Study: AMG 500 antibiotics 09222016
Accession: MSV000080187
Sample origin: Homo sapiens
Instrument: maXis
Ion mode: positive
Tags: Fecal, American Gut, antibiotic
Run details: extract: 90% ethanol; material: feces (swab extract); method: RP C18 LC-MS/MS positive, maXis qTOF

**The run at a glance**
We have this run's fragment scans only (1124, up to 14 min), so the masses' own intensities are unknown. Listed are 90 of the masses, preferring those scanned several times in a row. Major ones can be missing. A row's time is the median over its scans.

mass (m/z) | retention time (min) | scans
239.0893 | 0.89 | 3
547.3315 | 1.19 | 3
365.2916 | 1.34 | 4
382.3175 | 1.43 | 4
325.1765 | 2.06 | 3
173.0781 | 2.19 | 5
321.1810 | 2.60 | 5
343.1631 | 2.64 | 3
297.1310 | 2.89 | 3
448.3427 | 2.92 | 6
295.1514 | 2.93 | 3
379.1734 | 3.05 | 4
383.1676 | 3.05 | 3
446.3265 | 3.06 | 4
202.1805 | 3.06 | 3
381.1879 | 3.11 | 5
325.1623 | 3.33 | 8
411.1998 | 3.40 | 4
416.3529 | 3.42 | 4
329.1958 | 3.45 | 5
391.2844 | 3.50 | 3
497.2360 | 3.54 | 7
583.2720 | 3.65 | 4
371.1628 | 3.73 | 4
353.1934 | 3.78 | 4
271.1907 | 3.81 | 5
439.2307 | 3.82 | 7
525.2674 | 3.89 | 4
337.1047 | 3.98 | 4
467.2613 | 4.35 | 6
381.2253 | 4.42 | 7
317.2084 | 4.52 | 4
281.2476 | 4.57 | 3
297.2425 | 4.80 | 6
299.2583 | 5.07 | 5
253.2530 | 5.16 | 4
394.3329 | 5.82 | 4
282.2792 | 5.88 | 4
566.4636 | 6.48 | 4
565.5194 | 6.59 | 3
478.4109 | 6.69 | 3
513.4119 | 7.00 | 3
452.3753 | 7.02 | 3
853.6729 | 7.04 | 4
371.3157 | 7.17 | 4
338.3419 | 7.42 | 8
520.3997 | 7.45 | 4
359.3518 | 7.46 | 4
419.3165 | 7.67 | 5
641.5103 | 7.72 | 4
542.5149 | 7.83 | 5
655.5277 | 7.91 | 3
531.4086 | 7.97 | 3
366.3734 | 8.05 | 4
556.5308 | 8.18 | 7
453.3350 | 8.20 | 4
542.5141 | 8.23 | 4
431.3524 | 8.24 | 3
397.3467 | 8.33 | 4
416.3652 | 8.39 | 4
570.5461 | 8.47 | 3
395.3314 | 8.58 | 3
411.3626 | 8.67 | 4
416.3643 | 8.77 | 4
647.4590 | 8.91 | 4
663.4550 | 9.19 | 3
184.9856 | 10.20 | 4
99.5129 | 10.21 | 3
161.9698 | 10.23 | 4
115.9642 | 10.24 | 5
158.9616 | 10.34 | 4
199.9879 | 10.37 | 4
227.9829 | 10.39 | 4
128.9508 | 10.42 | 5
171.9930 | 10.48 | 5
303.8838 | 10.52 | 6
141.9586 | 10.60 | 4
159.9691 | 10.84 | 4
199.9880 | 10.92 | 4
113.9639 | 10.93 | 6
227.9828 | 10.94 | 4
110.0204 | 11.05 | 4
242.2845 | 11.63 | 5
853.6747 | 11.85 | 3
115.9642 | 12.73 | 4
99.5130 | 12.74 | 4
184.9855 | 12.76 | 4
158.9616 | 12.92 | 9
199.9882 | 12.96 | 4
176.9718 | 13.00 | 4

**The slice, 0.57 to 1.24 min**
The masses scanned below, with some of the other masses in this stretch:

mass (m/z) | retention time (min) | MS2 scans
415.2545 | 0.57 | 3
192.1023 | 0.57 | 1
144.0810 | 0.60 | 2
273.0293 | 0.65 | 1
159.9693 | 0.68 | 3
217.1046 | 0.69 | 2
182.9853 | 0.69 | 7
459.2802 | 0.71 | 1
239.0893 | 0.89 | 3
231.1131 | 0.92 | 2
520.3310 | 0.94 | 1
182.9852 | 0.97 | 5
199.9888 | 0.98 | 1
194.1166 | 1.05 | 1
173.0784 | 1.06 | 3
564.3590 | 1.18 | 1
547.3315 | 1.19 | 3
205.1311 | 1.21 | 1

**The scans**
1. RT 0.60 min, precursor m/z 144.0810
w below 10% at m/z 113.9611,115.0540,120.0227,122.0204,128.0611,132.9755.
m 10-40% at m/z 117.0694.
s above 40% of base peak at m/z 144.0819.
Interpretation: Losses from the precursor: HCN to 117.0694. Best ion formula, uncertain: C10H10N+.

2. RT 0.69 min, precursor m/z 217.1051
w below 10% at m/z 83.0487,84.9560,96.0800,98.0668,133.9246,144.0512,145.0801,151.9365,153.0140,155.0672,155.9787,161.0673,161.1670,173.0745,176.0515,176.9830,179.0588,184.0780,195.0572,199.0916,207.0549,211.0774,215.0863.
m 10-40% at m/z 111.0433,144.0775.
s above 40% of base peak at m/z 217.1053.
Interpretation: Best ion formula, uncertain: C9H14N4NaO+. This scan alone may not settle the call.

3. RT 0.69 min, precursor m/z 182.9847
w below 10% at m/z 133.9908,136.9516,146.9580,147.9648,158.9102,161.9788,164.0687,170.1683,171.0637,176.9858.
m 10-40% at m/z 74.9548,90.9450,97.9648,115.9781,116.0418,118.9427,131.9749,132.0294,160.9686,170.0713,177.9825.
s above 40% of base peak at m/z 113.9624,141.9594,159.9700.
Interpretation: Reads as inorganic or metal-containing ion.

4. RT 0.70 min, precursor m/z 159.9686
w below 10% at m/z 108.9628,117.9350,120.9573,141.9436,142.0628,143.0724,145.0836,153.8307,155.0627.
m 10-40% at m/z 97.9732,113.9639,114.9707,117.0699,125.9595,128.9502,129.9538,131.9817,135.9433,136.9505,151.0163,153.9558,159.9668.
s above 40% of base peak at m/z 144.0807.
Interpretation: Reads as inorganic or metal-containing ion.

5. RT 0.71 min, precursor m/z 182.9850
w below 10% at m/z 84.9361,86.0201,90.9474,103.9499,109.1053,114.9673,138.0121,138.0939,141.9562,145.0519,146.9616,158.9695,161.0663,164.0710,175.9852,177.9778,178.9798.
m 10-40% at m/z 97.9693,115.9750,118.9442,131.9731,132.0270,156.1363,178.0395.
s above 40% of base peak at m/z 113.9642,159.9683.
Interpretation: Reads as inorganic or metal-containing ion.

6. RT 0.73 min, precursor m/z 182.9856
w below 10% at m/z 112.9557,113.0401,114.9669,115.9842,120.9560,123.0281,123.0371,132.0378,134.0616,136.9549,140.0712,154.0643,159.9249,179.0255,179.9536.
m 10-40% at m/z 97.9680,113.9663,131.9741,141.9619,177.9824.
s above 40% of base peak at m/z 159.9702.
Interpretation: Reads as inorganic or metal-containing ion.

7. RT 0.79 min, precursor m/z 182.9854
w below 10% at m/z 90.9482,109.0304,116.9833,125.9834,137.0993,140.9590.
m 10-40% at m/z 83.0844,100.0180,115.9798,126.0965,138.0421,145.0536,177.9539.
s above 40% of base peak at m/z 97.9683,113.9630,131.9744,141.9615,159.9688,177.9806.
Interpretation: Reads as inorganic or metal-containing ion.

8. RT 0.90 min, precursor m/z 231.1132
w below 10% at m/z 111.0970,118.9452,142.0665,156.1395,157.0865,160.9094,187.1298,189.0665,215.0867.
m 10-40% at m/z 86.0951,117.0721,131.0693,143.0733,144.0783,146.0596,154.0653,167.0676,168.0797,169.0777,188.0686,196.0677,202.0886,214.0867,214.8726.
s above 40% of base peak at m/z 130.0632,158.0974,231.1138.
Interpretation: Losses from the precursor: NH3 to 214.0867. Composition C13H15N2O2+; not identified further. This scan alone may not settle the call.

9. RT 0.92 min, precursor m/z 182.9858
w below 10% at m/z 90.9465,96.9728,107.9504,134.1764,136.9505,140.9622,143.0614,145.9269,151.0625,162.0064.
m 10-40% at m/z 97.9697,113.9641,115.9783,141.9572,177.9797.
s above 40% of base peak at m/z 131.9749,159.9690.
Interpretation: Reads as inorganic or metal-containing ion.

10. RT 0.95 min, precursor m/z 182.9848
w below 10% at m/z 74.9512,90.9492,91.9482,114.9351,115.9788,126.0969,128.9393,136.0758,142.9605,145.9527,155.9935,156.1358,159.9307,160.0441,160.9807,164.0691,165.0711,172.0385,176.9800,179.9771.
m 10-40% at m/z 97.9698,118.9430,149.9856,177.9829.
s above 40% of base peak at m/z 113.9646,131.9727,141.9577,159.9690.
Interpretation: Reads as inorganic or metal-containing ion.

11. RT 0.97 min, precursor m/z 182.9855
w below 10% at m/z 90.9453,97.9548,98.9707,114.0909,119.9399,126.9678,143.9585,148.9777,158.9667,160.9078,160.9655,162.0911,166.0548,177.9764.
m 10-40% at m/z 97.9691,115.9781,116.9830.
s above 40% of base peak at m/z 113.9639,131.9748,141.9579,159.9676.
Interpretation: Reads as inorganic or metal-containing ion.

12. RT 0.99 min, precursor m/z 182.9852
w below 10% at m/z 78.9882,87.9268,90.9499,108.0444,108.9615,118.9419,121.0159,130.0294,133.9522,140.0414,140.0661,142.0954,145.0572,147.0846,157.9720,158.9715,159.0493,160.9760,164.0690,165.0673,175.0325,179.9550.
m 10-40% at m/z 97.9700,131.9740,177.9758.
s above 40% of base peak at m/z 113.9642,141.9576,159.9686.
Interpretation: Reads as inorganic or metal-containing ion.

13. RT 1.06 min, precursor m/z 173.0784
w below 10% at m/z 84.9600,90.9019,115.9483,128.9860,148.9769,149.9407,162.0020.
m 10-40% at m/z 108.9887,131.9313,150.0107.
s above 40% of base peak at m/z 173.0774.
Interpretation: Best ion formula, uncertain: C6H14NaO4+. Another ion of the same compound would help confirm this.

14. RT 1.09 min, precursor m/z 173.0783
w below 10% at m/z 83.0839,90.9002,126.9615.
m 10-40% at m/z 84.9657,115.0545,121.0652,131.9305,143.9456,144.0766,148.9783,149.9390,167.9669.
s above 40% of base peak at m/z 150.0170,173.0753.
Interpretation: Small ions: 144.0766 C5H10N3O2+.

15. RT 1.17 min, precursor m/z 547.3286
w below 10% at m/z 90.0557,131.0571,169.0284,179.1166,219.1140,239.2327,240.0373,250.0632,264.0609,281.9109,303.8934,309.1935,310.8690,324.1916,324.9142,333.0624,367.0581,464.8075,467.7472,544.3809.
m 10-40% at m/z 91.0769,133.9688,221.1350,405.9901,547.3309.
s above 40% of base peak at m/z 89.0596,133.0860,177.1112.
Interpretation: Small ions: 133.0860 C6H13O3+, 89.0596 C4H9O2+. Possible markers: 133.0860 (polyethylene glycol unit), 89.0596 (polyethylene glycol unit).

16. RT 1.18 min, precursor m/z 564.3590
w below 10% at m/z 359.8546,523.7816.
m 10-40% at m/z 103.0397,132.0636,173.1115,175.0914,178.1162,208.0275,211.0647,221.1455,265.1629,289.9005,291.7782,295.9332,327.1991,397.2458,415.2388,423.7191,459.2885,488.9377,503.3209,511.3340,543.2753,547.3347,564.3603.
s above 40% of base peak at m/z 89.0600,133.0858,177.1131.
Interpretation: Losses from the precursor: NH3 to 547.3347. [M+NH4]+ of C24H50O13, probably dodecaethylene glycol, OCCOCCOCCOCCOCCOCCOCCOCCOCCOCCOCCOCCO.

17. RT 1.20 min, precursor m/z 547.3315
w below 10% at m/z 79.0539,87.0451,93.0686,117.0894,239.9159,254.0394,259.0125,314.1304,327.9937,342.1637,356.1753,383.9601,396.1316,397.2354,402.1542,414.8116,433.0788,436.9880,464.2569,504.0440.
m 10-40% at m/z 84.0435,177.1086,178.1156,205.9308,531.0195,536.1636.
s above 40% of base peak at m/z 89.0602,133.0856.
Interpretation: Appears at about the same time as scan 16, and the two masses fit one molecule, C24H50O13, as [M+NH4]+ there and [M+H]+ here. [M+H]+ of C24H50O13, probably dodecaethylene glycol, OCCOCCOCCOCCOCCOCCOCCOCCOCCOCCOCCOCCO.
Structure candidates for C24H50O13 [M+H]+, most likely first:
- 82% dodecaethylene glycol, OCCOCCOCCOCCOCCOCCOCCOCCOCCOCCOCCOCCO
- 18% none of these

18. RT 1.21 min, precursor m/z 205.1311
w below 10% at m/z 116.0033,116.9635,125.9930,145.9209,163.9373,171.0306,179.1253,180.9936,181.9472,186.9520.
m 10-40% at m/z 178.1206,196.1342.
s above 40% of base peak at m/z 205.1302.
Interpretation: Losses from the precursor: HCN to 178.1206. Composition C10H18N2NaO+; not identified further. This scan alone may not settle the call.

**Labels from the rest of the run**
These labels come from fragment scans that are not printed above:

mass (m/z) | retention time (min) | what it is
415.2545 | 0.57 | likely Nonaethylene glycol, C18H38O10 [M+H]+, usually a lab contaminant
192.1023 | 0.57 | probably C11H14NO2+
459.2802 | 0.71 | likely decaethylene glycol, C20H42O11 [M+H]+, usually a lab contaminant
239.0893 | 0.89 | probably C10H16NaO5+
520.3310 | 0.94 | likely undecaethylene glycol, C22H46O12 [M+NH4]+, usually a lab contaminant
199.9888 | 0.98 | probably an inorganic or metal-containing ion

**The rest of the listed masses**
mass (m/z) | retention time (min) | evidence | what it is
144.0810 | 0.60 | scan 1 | tentatively C10H10N+
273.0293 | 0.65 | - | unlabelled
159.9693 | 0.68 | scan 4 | probably an inorganic or metal-containing ion
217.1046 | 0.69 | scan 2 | tentatively C9H14N4NaO+
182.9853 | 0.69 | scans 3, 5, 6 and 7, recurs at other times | probably an inorganic or metal-containing ion (perhaps background, or a peak's tail)
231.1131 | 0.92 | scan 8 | probably C13H15N2O2+
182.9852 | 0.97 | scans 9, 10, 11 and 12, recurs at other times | probably an inorganic or metal-containing ion (perhaps background, or a peak's tail)
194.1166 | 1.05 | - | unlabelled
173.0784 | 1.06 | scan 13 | tentatively C6H14NaO4+
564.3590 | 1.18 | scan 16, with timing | probably [M+NH4]+ of the molecule that gives 547.3315 (likely dodecaethylene glycol), usually a lab contaminant
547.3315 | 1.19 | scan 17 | likely dodecaethylene glycol, C24H50O13 [M+H]+, usually a lab contaminant
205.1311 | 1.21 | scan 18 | probably C10H18N2NaO+

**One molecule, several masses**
- At 1.19 min, 2 masses probably come from one molecule, likely dodecaethylene glycol (C24H50O13), usually a lab contaminant: 547.3315 [M+H]+ and 564.3590 [M+NH4]+.